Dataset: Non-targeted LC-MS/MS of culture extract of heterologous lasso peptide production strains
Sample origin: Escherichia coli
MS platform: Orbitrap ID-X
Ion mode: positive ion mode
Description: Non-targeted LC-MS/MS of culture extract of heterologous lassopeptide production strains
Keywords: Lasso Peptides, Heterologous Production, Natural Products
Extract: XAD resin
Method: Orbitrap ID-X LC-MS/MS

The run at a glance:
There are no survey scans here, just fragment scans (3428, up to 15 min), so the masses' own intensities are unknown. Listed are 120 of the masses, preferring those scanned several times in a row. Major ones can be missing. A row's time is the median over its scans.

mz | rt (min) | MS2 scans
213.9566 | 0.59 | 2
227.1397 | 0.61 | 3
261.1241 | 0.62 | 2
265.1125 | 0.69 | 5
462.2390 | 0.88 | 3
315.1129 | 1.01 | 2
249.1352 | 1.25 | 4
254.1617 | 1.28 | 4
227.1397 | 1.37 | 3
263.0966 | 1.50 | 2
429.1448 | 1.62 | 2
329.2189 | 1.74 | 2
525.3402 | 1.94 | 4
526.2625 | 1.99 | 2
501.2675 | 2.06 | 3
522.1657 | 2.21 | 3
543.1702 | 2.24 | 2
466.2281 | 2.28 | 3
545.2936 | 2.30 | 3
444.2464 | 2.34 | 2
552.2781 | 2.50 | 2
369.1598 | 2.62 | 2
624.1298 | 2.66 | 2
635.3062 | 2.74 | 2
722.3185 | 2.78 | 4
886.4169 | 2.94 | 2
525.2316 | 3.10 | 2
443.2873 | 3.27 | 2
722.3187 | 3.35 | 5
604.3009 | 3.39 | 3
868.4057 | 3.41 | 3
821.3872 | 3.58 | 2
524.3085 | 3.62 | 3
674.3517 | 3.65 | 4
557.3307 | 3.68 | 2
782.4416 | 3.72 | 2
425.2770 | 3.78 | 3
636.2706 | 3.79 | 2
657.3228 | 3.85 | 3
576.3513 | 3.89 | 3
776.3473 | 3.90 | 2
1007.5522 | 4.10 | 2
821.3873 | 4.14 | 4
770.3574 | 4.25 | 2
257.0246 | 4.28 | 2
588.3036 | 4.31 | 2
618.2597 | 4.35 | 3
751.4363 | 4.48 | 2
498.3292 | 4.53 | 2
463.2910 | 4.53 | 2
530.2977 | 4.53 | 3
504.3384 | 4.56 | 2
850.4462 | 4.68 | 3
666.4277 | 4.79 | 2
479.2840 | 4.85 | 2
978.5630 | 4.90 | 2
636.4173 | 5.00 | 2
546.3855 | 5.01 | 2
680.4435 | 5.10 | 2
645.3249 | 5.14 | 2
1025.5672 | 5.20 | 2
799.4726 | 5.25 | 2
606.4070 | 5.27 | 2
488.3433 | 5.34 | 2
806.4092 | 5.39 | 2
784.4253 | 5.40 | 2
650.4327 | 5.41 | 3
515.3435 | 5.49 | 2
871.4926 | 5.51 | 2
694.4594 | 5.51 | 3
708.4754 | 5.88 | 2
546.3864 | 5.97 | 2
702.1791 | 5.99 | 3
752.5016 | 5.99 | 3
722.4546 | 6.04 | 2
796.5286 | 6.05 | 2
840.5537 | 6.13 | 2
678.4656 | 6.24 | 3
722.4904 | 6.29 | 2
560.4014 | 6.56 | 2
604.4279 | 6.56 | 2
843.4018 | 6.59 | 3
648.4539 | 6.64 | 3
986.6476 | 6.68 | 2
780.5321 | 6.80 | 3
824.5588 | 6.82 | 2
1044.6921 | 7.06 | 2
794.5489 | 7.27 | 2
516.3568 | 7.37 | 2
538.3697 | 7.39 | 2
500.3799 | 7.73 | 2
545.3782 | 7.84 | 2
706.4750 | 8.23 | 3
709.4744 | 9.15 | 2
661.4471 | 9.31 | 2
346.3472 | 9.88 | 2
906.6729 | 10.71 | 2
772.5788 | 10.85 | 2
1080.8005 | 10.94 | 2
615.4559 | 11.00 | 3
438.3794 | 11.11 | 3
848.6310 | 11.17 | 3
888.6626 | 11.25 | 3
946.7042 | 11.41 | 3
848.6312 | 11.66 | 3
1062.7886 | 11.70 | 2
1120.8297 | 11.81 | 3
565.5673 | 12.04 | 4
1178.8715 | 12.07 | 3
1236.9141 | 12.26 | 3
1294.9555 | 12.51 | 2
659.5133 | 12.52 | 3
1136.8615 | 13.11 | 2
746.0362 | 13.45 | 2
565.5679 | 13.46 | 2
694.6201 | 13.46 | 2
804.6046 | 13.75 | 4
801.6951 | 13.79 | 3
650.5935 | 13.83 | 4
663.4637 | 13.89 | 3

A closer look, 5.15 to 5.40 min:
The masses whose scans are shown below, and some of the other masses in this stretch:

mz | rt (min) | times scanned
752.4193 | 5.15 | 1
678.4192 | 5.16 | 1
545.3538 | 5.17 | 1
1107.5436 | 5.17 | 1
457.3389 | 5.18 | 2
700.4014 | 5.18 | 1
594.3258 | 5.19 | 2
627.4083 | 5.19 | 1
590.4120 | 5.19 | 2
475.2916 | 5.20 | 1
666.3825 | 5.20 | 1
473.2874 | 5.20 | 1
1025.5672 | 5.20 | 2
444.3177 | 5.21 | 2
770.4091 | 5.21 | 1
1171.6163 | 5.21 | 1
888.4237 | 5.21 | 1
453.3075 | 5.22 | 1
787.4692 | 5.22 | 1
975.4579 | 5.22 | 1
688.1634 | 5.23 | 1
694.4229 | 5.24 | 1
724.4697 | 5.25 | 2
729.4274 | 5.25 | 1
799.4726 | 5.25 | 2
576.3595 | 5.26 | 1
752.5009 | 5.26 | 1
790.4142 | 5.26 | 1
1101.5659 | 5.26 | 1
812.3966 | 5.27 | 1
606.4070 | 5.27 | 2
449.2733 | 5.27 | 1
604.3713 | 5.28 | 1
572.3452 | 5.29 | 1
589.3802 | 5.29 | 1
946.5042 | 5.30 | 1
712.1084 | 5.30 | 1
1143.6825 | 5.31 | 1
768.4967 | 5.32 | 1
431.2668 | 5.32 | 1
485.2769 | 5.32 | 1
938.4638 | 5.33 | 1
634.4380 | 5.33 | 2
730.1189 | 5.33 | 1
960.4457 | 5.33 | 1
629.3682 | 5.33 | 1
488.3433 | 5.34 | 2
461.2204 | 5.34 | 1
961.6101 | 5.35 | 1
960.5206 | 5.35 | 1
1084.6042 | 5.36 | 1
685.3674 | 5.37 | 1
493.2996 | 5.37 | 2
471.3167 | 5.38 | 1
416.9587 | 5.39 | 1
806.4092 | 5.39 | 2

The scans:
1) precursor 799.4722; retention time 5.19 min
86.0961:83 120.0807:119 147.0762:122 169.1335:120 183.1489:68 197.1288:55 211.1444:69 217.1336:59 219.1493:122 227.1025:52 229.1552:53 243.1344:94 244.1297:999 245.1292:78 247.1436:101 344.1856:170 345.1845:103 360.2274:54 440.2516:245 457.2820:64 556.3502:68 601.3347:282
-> Likely formula C40H62N8O9 ([M+H]+, ion C40H63N8O9+). This scan alone may not settle the call.
Peak formulas, by exact mass: m/z 86.0961 C5H12N+ | m/z 120.0807 C8H10N+ | m/z 147.0762 C5H11N2O3+ | m/z 169.1335 C9H17N2O+ | m/z 183.1489 C10H19N2O+ | m/z 197.1288 C10H17N2O2+ | m/z 211.1444 C11H19N2O2+ | m/z 217.1336 C13H17N2O+ | m/z 219.1493 C13H19N2O+ | m/z 227.1025 C10H15N2O4+ | m/z 229.1552 C11H21N2O3+ | m/z 243.1344 C11H19N2O4+ | m/z 245.1292 C14H17N2O2+ | m/z 247.1436 C14H19N2O2+ | m/z 344.1856 C20H26NO4+ | m/z 360.2274 C20H30N3O3+ | m/z 440.2516 C20H34N5O6+ | m/z 601.3347 C30H45N6O7+

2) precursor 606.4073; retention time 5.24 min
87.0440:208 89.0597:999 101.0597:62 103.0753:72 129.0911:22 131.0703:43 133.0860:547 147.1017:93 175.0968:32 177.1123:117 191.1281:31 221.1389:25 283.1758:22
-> Likely formula C27H56O13 ([M+NH4]+, ion C27H60NO13+).
Peak formulas, by exact mass: m/z 87.0440 C4H7O2+ | m/z 89.0597 C4H9O2+ | m/z 101.0597 C5H9O2+ | m/z 103.0753 C5H11O2+ | m/z 131.0703 C6H11O3+ | m/z 147.1017 C7H15O3+ | m/z 177.1123 C8H17O4+

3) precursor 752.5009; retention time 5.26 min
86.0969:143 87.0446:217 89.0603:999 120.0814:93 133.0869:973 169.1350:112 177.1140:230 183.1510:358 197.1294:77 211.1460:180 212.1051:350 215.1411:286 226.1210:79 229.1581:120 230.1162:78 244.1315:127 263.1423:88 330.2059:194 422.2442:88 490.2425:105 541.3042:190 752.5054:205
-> Ion formula probably C34H74NO16+. This scan alone may not settle the call.
Peak formulas, by exact mass: m/z 87.0446 C4H7O2+ | m/z 89.0603 C4H9O2+ | m/z 177.1140 C11H15NO+• | m/z 212.1051 C11H16O4+• | m/z 229.1581 C16H21O+ | m/z 263.1423 C19H19O+ | m/z 330.2059 C20H28NO3+ | m/z 752.5054 C34H74NO16+ precursor

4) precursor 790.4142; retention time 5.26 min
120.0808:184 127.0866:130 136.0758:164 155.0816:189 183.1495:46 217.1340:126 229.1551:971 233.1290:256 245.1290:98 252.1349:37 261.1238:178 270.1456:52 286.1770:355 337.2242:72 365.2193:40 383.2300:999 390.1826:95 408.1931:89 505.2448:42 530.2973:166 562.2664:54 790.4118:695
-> [M+H]+ of C41H55N7O9; probably CCC(C)C(NC(=O)C1CCCN1C(=O)CNC(=O)C1CCCN1C(=O)C(Cc1ccccc1)NC(=O)C1CCCN1C(=O)C(N)Cc1ccc(O)cc1)C(=O)O or a near isomer.
Peak formulas, by exact mass: m/z 120.0808 C8H10N+ | m/z 127.0866 C6H11N2O+ | m/z 136.0758 C8H10NO+ | m/z 155.0816 C7H11N2O2+ | m/z 183.1495 C10H19N2O+ | m/z 217.1340 C13H17N2O+ | m/z 229.1551 C11H21N2O3+ | m/z 233.1290 C13H17N2O2+ | m/z 245.1290 C14H17N2O2+ | m/z 261.1238 C14H17N2O3+ | m/z 337.2242 C17H29N4O3+ | m/z 365.2193 C18H29N4O4+ | m/z 383.2300 C18H31N4O5+ | m/z 530.2973 C27H40N5O6+ | m/z 562.2664 C30H36N5O6+ | m/z 790.4118 C41H56N7O9+ precursor

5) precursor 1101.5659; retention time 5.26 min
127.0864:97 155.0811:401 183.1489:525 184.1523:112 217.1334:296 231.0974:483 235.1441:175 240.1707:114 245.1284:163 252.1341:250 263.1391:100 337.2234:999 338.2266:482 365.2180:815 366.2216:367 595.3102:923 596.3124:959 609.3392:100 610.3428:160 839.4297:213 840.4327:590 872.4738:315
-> Ion formula probably C55H77N10O14+.
Peak formulas, by exact mass: m/z 127.0864 C6H11N2O+ | m/z 155.0811 C7H11N2O2+ | m/z 183.1489 C10H19N2O+ | m/z 217.1334 C13H17N2O+ | m/z 231.0974 C9H15N2O5+ | m/z 235.1441 C13H19N2O2+ | m/z 240.1707 C12H22N3O2+ | m/z 245.1284 C14H17N2O2+ | m/z 252.1341 C12H18N3O3+ | m/z 263.1391 C14H19N2O3+

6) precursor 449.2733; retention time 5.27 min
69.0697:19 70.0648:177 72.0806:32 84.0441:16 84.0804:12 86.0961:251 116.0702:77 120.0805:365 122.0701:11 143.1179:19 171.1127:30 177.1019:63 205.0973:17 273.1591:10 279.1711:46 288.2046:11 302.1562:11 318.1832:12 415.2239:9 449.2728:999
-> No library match. No confident formula. By mass alone: 171.1127 C8H15N2O2+, 143.1179 C7H15N2O+, 120.0805 C8H10N+, 116.0702 C5H10NO2+, 86.0961 C5H12N+, 72.0806 C4H10N+, 70.0648 C4H8N+, 69.0697 C5H9+.

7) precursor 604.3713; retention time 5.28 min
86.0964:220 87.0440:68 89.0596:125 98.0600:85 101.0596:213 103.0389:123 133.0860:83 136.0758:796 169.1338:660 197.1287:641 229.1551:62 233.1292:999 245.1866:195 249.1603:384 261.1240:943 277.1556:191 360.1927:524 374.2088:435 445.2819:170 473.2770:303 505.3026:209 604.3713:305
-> Tentatively CCCC(N)C(=O)N1CCCC1C(=O)NC(Cc1ccc(O)cc1)C(=O)NC(C(=O)NC(CC(C)C)C(=O)O)C(C)CC or a related isomer (C31H49N5O7, [M+H]+). Class: Polypeptides.
Peak formulas, by exact mass: m/z 86.0964 C5H12N+ | m/z 87.0440 C4H7O2+ | m/z 98.0600 C5H8NO+ | m/z 101.0596 C5H9O2+ | m/z 103.0389 C4H7O3+ | m/z 136.0758 C8H10NO+ | m/z 169.1338 C9H17N2O+ | m/z 197.1287 C10H17N2O2+ | m/z 229.1551 C11H21N2O3+ | m/z 233.1292 C13H17N2O2+ | m/z 245.1866 C12H25N2O3+ | m/z 249.1603 C14H21N2O2+ | m/z 261.1240 C14H17N2O3+ | m/z 277.1556 C15H21N2O3+ | m/z 360.1927 C19H26N3O4+ | m/z 445.2819 C24H37N4O4+ | m/z 473.2770 C25H37N4O5+ | m/z 505.3026 C26H41N4O6+ (loss of C5H9NO) | m/z 604.3713 C31H50N5O7+ precursor

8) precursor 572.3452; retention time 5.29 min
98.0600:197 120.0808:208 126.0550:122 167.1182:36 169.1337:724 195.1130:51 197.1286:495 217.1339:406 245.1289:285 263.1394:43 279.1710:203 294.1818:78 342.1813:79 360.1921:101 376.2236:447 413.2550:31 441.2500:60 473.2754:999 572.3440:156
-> Tentatively CC(C)CC(NC(=O)C(Cc1ccccc1)NC(=O)C1CCCN1C(=O)C1CCCN1C(=O)C(N)C(C)C)C(=O)O or a related isomer (C30H45N5O6, [M+H]+).
Peak formulas, by exact mass: m/z 98.0600 C5H8NO+ | m/z 120.0808 C8H10N+ | m/z 126.0550 C6H8NO2+ | m/z 169.1337 C9H17N2O+ | m/z 195.1130 C10H15N2O2+ | m/z 197.1286 C10H17N2O2+ | m/z 217.1339 C13H17N2O+ | m/z 245.1289 C14H17N2O2+ | m/z 263.1394 C14H19N2O3+ | m/z 279.1710 C15H23N2O3+ | m/z 294.1818 C15H24N3O3+ | m/z 342.1813 C19H24N3O3+ | m/z 360.1921 C19H26N3O4+ | m/z 376.2236 C20H30N3O4+ | m/z 441.2500 C24H33N4O4+ | m/z 473.2754 C25H37N4O5+ (loss of C5H9NO) | m/z 572.3440 C30H46N5O6+ precursor

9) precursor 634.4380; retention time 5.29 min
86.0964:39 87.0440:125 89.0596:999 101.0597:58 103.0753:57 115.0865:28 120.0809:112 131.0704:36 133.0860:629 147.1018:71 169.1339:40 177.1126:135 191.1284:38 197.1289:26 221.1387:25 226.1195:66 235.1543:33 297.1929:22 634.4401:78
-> Likely formula C29H60O13 ([M+NH4]+, ion C29H64NO13+).
Peak formulas, by exact mass: m/z 87.0440 C4H7O2+ | m/z 89.0596 C4H9O2+ | m/z 101.0597 C5H9O2+ | m/z 103.0753 C5H11O2+ | m/z 147.1018 C7H15O3+ | m/z 177.1126 C8H17O4+ | m/z 634.4401 C29H64NO13+ precursor

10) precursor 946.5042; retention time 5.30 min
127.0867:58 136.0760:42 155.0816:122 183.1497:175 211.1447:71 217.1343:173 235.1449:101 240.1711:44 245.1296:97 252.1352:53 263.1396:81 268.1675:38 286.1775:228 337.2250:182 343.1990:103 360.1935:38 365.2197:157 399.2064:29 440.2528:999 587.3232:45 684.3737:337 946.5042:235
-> Likely formula C48H67N9O11 ([M+H]+, ion C48H68N9O11+).
Peak formulas, by exact mass: m/z 127.0867 C6H11N2O+ | m/z 136.0760 C8H10NO+ | m/z 155.0816 C7H11N2O2+ | m/z 183.1497 C10H19N2O+ | m/z 211.1447 C11H19N2O2+ | m/z 217.1343 C13H17N2O+ | m/z 235.1449 C13H19N2O2+ | m/z 240.1711 C12H22N3O2+ | m/z 245.1296 C14H17N2O2+ | m/z 252.1352 C12H18N3O3+ | m/z 263.1396 C14H19N2O3+ | m/z 946.5042 C48H68N9O11+ precursor

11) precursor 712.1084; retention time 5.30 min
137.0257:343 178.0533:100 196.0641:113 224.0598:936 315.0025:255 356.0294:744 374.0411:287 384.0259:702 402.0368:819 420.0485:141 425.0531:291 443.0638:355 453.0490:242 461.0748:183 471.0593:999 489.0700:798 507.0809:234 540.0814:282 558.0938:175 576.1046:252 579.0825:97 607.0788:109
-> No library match. Candidate ion formulas, none certain: C20H31N3O23P+ 0.12.

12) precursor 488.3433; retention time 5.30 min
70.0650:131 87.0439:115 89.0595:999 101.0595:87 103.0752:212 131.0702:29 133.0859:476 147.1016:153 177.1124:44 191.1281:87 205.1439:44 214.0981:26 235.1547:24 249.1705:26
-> Likely formula C22H46O10 ([M+NH4]+, ion C22H50NO10+).
Ranked candidates for C22H46O10 [M+NH4]+: CCCOCCOCCOCCOCCOCCOCCOCCOCCOCCOC: 0.28 | COCCOCCOCCOCCOCCOCCOCCOCCOCCOC(C)C: 0.11 | other: 0.61
Peak formulas, by exact mass: m/z 87.0439 C4H7O2+ | m/z 89.0595 C4H9O2+ | m/z 101.0595 C5H9O2+ | m/z 103.0752 C5H11O2+ | m/z 147.1016 C7H15O3+ | m/z 177.1124 C8H17O4+ | m/z 191.1281 C9H19O4+ | m/z 205.1439 C10H21O4+

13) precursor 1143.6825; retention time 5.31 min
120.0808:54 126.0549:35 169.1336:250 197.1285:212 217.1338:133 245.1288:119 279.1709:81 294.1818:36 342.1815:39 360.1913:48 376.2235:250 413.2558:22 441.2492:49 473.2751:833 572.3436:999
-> Elutes with scan 8, and together they fit one molecule, C30H45N5O6, as [M+H]+ there and [2M+H]+ here. The ion is then C60H91N10O12+.
Peak formulas, by exact mass: m/z 120.0808 C8H10N+ | m/z 169.1336 C9H17N2O+ | m/z 197.1285 C10H17N2O2+ | m/z 217.1338 C13H17N2O+ | m/z 245.1288 C14H17N2O2+ | m/z 279.1709 C15H23N2O3+ | m/z 360.1913 C19H26N3O4+

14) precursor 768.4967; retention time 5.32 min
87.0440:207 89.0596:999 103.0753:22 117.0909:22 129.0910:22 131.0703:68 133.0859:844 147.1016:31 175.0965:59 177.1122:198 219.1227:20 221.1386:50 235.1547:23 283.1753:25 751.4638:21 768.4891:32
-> Likely formula C34H70O17 ([M+NH4]+, ion C34H74NO17+).
Ranked candidates for C34H70O17 [M+NH4]+: CCC(CO)(COCCOCCOCCOCCOCCOCCOCCO)COCCOCCOCCOCCOCCOCCOCCO (in silico): 0.07 | CCC(COCCOCCOCCOCCO)(COCCOCCOCCOCCOCCO)COCCOCCOCCOCCOCCO (in silico): 0.04 | other: 0.89
Peak formulas, by exact mass: m/z 87.0440 C4H7O2+ | m/z 89.0596 C4H9O2+ | m/z 131.0703 C6H11O3+ | m/z 175.0965 C8H15O4+ | m/z 177.1122 C8H17O4+ | m/z 221.1386 C10H21O5+ | m/z 768.4891 C34H74NO17+ precursor

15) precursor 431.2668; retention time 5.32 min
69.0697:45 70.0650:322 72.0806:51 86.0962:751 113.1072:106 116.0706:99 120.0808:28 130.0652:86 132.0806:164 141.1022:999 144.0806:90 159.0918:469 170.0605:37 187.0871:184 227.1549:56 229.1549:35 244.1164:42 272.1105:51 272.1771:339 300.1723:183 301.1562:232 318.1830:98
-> Likely formula C23H34N4O4 ([M+H]+, ion C23H35N4O4+).
Ranked candidates for C23H34N4O4 [M+H]+: CCC(C)C(N)C(=O)NC(Cc1c[nH]c2ccccc12)C(=O)NC(C(=O)O)C(C)CC: 0.06 | CCC(C)C(NC(=O)C(Cc1c[nH]c2ccccc12)NC(=O)C(N)CC(C)C)C(=O)O: 0.04 | other: 0.90
Peak formulas, by exact mass: m/z 69.0697 C5H9+ | m/z 70.0650 C4H8N+ | m/z 72.0806 C4H10N+ | m/z 86.0962 C5H12N+ | m/z 113.1072 C6H13N2+ | m/z 116.0706 C5H10NO2+ | m/z 130.0652 C9H8N+ | m/z 132.0806 C9H10N+ | m/z 141.1022 C7H13N2O+ | m/z 144.0806 C10H10N+ | m/z 159.0918 C10H11N2+ | m/z 187.0871 C11H11N2O+ | m/z 227.1549 C15H19N2+ | m/z 272.1771 C18H24O2+• | m/z 300.1723 C19H24O3+•

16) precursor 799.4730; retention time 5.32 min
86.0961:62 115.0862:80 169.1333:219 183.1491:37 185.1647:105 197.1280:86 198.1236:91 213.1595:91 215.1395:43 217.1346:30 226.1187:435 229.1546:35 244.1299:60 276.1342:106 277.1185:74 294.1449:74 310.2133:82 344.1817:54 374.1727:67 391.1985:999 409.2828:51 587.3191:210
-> Likely formula C40H62N8O9 ([M+H]+, ion C40H63N8O9+).
Peak formulas, by exact mass: m/z 86.0961 C5H12N+ | m/z 115.0862 C5H11N2O+ | m/z 169.1333 C9H17N2O+ | m/z 185.1647 C10H21N2O+ | m/z 197.1280 C10H17N2O2+ | m/z 198.1236 C9H16N3O2+ | m/z 213.1595 C11H21N2O2+ | m/z 215.1395 C10H19N2O3+ | m/z 226.1187 C10H16N3O3+ | m/z 276.1342 C14H18N3O3+ | m/z 277.1185 C14H17N2O4+ | m/z 294.1449 C14H20N3O4+ | m/z 310.2133 C16H28N3O3+ | m/z 587.3191 C29H43N6O7+

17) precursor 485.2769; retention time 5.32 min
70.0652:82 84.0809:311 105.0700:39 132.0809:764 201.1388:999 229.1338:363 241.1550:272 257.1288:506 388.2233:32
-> Likely formula C26H36N4O5 ([M+H]+, ion C26H37N4O5+).
Peak formulas, by exact mass: m/z 70.0652 C4H8N+ | m/z 84.0809 C5H10N+ | m/z 132.0809 C9H10N+ | m/z 201.1388 C13H17N2+ | m/z 229.1338 C14H17N2O+ | m/z 241.1550 C12H21N2O3+ | m/z 257.1288 C15H17N2O2+

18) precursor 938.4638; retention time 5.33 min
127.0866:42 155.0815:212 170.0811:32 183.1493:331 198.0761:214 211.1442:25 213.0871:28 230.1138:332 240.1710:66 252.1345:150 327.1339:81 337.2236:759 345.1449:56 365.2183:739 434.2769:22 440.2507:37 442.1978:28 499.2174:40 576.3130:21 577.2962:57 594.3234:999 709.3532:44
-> Likely formula C45H63N9O13 ([M+H]+, ion C45H64N9O13+).
Peak formulas, by exact mass: m/z 127.0866 C6H11N2O+ | m/z 155.0815 C7H11N2O2+ | m/z 183.1493 C10H19N2O+ | m/z 198.0761 C9H12NO4+ | m/z 230.1138 C9H16N3O4+ | m/z 240.1710 C12H22N3O2+ | m/z 252.1345 C12H18N3O3+ | m/z 327.1339 C18H19N2O4+

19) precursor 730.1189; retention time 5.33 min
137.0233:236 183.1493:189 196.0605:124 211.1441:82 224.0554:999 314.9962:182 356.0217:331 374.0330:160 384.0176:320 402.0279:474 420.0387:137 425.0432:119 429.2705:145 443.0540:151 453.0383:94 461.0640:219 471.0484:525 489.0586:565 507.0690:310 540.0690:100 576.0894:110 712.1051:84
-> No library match. No confident formula.

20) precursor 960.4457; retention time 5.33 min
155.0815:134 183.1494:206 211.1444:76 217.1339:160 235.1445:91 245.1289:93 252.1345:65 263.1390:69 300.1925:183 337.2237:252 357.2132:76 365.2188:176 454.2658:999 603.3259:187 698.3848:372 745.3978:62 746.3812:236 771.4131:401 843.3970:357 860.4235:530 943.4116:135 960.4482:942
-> Comes out with scan 18, and the two masses fit one molecule, C45H63N9O13, as [M+H]+ there and [M+Na]+ here. The ion is then C45H63N9NaO13+.
Peak formulas, by exact mass: m/z 155.0815 C7H11N2O2+ | m/z 183.1494 C10H19N2O+ | m/z 211.1444 C11H19N2O2+ | m/z 217.1339 C13H17N2O+ | m/z 235.1445 C13H19N2O2+ | m/z 245.1289 C14H17N2O2+ | m/z 252.1345 C12H18N3O3+ | m/z 263.1390 C14H19N2O3+ | m/z 337.2237 C17H29N4O3+ | m/z 843.3970 C38H58N7NaO13+• | m/z 960.4482 C45H63N9NaO13+ precursor

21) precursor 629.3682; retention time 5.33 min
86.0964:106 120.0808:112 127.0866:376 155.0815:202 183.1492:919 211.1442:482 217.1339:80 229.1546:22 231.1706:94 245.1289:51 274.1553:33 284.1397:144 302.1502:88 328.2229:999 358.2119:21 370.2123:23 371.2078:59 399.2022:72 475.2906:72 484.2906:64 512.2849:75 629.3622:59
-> Tentatively CCC(C)C(NC(=O)C1CCCN1C(=O)C(Cc1ccccc1)NC(=O)C1CCCN1C(=O)CN)C(=O)NC(C(=O)O)C(C)C or a related isomer (C32H48N6O7, [M+H]+).
Ranked candidates for C32H48N6O7 [M+H]+: CCC(C)C(NC(=O)C1CCCN1C(=O)C(Cc1ccccc1)NC(=O)C1CCCN1C(=O)CN)C(=O)NC(C(=O)O)C(C)C: 0.42 | CC(C)CC(NC(=O)C1CCCN1C(=O)C(Cc1ccccc1)NC(=O)C1CCCN1C(=O)CN)C(=O)NC(C(=O)O)C(C)C (in silico): 0.07 | other: 0.51
Peak formulas, by exact mass: m/z 86.0964 C5H12N+ | m/z 120.0808 C8H10N+ | m/z 127.0866 C6H11N2O+ | m/z 155.0815 C7H11N2O2+ | m/z 183.1492 C10H19N2O+ | m/z 211.1442 C11H19N2O2+ | m/z 217.1339 C13H17N2O+ | m/z 231.1706 C11H23N2O3+ | m/z 245.1289 C14H17N2O2+ | m/z 284.1397 C16H18N3O2+ | m/z 302.1502 C16H20N3O3+ | m/z 328.2229 C16H30N3O4+ | m/z 399.2022 C21H27N4O4+ | m/z 475.2906 C25H39N4O5+ | m/z 484.2906 C26H38N5O4+ | m/z 512.2849 C27H38N5O5+ | m/z 629.3622 C32H49N6O7+ precursor

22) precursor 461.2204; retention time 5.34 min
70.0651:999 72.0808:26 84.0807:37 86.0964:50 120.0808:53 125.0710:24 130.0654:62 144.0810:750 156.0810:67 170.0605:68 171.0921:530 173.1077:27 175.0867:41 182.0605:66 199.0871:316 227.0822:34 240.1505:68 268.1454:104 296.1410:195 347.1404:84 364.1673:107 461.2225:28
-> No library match. No confident formula. By mass alone: 171.0921 C11H11N2+, 156.0810 C11H10N+, 144.0810 C10H10N+, 130.0654 C9H8N+, 120.0808 C8H10N+, 70.0651 C4H8N+.

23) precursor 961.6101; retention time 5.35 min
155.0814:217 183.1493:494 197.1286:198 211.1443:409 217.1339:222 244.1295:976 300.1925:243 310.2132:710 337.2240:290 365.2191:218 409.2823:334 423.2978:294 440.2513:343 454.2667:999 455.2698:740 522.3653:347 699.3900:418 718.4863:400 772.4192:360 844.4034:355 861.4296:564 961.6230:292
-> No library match. No confident formula. By mass alone: 155.0814 C7H11N2O2+.

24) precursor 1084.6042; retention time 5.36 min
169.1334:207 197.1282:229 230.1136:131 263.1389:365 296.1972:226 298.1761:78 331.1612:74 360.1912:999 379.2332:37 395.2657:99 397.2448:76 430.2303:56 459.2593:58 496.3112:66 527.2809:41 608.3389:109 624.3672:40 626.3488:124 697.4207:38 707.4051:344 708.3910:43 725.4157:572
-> Tentatively CC(C)C(NC(=O)C(NC(=O)C1CCCN1C(=O)C(NC(=O)C(CCC(N)=O)NC(=O)C(N)C(C)O)C(C)O)C(C)C)C(=O)NC(C(=O)N1CCCC1C(=O)N1CCCC1C(=O)NC(Cc1ccccc1)C(=O)O)C(C)C or a related isomer (C52H81N11O14, [M+H]+).
Ranked candidates for C52H81N11O14 [M+H]+: CC(C)C(NC(=O)C(NC(=O)C1CCCN1C(=O)C(NC(=O)C(CCC(N)=O)NC(=O)C(N)C(C)O)C(C)O)C(C)C)C(=O)NC(C(=O)N1CCCC1C(=O)N1CCCC1C(=O)NC(Cc1ccccc1)C(=O)O)C(C)C: 0.15 | other: 0.85
Peak formulas, by exact mass: m/z 169.1334 C9H17N2O+ | m/z 197.1282 C10H17N2O2+ | m/z 230.1136 C9H16N3O4+ | m/z 263.1389 C14H19N2O3+ | m/z 296.1972 C15H26N3O3+ | m/z 298.1761 C14H24N3O4+ | m/z 360.1912 C19H26N3O4+

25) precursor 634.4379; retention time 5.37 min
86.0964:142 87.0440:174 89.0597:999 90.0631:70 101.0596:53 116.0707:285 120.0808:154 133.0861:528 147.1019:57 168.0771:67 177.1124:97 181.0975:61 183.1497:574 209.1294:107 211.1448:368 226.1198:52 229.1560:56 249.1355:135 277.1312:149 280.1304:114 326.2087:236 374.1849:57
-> Ion formula probably C29H64NO13+.
Peak formulas, by exact mass: m/z 86.0964 C5H12N+ | m/z 87.0440 C4H7O2+ | m/z 89.0597 C4H9O2+ | m/z 101.0596 C5H9O2+ | m/z 116.0707 C5H10NO2+ | m/z 120.0808 C8H10N+ | m/z 147.1019 C7H15O3+ | m/z 177.1124 C8H17O4+ | m/z 249.1355 C14H19NO3+• | m/z 277.1312 C15H19NO4+• | m/z 280.1304 C15H20O5+• | m/z 326.2087 C18H30O5+•

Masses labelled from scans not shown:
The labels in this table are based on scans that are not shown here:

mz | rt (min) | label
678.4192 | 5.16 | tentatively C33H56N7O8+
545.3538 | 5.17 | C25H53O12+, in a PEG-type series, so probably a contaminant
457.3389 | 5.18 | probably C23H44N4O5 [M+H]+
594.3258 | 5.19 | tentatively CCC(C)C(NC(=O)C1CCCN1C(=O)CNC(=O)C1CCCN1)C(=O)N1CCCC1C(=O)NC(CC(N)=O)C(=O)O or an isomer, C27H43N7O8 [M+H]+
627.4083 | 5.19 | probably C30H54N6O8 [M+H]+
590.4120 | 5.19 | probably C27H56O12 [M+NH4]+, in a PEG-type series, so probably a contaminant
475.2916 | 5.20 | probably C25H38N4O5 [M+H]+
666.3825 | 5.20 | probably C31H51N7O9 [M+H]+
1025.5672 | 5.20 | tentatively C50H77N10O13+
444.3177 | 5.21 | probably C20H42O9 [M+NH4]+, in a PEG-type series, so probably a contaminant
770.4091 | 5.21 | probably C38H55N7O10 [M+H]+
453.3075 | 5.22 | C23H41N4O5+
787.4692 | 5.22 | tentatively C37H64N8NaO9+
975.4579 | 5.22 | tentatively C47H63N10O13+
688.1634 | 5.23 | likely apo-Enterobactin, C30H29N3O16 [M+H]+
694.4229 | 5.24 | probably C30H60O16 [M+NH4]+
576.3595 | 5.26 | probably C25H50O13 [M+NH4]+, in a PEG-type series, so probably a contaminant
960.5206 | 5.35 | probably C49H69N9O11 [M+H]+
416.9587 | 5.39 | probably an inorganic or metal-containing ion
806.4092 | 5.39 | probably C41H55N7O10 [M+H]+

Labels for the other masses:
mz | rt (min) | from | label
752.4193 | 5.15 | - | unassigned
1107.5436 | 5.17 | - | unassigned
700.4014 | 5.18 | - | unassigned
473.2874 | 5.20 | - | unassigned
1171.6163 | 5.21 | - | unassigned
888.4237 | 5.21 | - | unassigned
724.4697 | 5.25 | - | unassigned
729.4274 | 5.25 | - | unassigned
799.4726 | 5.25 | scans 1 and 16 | probably C40H62N8O9 [M+H]+
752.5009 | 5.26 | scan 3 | tentatively C34H74NO16+
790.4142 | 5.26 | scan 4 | likely CCC(C)C(NC(=O)C1CCCN1C(=O)CNC(=O)C1CCCN1C(=O)C(Cc1ccccc1)NC(=O)C1CCCN1C(=O)C(N)Cc1ccc(O)cc1)C(=O)O or an isomer, C41H55N7O9 [M+H]+
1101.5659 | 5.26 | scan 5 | tentatively C55H77N10O14+
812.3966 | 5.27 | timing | probably [M+Na]+ of the molecule that gives 790.4142 (C41H55N7O9)
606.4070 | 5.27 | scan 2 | probably C27H56O13 [M+NH4]+, in a PEG-type series, so probably a contaminant
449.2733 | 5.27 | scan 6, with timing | probably [M+Na]+ of the molecule that gives 444.3177 (C20H42O9), in a PEG-type series, so probably a contaminant
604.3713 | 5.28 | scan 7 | tentatively CCCC(N)C(=O)N1CCCC1C(=O)NC(Cc1ccc(O)cc1)C(=O)NC(C(=O)NC(CC(C)C)C(=O)O)C(C)CC or an isomer, C31H49N5O7 [M+H]+
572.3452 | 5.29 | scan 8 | tentatively CC(C)CC(NC(=O)C(Cc1ccccc1)NC(=O)C1CCCN1C(=O)C1CCCN1C(=O)C(N)C(C)C)C(=O)O or an isomer, C30H45N5O6 [M+H]+
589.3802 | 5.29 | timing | probably [M+H]+ of the molecule that gives 606.4070 (C27H56O13), in a PEG-type series, so probably a contaminant
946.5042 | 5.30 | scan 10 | probably C48H67N9O11 [M+H]+
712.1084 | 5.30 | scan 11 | unassigned
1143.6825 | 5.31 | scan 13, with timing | probably [2M+H]+ of the molecule that gives 572.3452 (C30H45N5O6)
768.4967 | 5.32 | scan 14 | probably C34H70O17 [M+NH4]+
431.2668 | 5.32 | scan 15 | probably C23H34N4O4 [M+H]+
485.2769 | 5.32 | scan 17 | probably C26H36N4O5 [M+H]+
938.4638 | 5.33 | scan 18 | probably C45H63N9O13 [M+H]+
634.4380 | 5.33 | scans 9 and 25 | probably C29H60O13 [M+NH4]+, in a PEG-type series, so probably a contaminant
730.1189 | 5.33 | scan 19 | unassigned
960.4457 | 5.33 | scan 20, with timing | probably [M+Na]+ of the molecule that gives 938.4638 (C45H63N9O13)
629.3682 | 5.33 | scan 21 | tentatively CCC(C)C(NC(=O)C1CCCN1C(=O)C(Cc1ccccc1)NC(=O)C1CCCN1C(=O)CN)C(=O)NC(C(=O)O)C(C)C or an isomer, C32H48N6O7 [M+H]+
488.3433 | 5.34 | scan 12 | probably C22H46O10 [M+NH4]+, in a PEG-type series, so probably a contaminant
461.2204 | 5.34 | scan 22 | unassigned
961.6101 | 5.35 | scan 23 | unassigned
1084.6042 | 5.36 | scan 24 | tentatively CC(C)C(NC(=O)C(NC(=O)C1CCCN1C(=O)C(NC(=O)C(CCC(N)=O)NC(=O)C(N)C(C)O)C(C)O)C(C)C)C(=O)NC(C(=O)N1CCCC1C(=O)N1CCCC1C(=O)NC(Cc1ccccc1)C(=O)O)C(C)C or an isomer, C52H81N11O14 [M+H]+
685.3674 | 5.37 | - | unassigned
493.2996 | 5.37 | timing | probably [M+Na]+ of the molecule that gives 488.3433 (C22H46O10), in a PEG-type series, so probably a contaminant
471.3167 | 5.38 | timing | probably [M+H]+ of the molecule that gives 488.3433 (C22H46O10), in a PEG-type series, so probably a contaminant

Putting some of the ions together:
- At 5.21 min, 2 masses probably come from one molecule, C20H42O9, in a PEG-type series, so probably a contaminant: 444.3177 [M+NH4]+ and 449.2733 [M+Na]+.
- At 5.26 min, 2 masses probably come from one molecule, likely CCC(C)C(NC(=O)C1CCCN1C(=O)CNC(=O)C1CCCN1C(=O)C(Cc1ccccc1)NC(=O)C1CCCN1C(=O)C(N)Cc1ccc(O)cc1)C(=O)O or an isomer (C41H55N7O9): 790.4142 [M+H]+ and 812.3966 [M+Na]+.
- At 5.27 min, 2 masses probably come from one molecule, C27H56O13, in a PEG-type series, so probably a contaminant: 606.4070 [M+NH4]+ and 589.3802 [M+H]+.
- At 5.29 min, 2 masses probably come from one molecule, tentatively CC(C)CC(NC(=O)C(Cc1ccccc1)NC(=O)C1CCCN1C(=O)C1CCCN1C(=O)C(N)C(C)C)C(=O)O or an isomer (C30H45N5O6): 572.3452 [M+H]+ and 1143.6825 [2M+H]+.
- At 5.33 min, 2 masses probably come from one molecule, C45H63N9O13: 938.4638 [M+H]+ and 960.4457 [M+Na]+.
- At 5.34 min, 3 masses probably come from one molecule, C22H46O10, in a PEG-type series, so probably a contaminant: 488.3433 [M+NH4]+, 471.3167 [M+H]+ and 493.2996 [M+Na]+.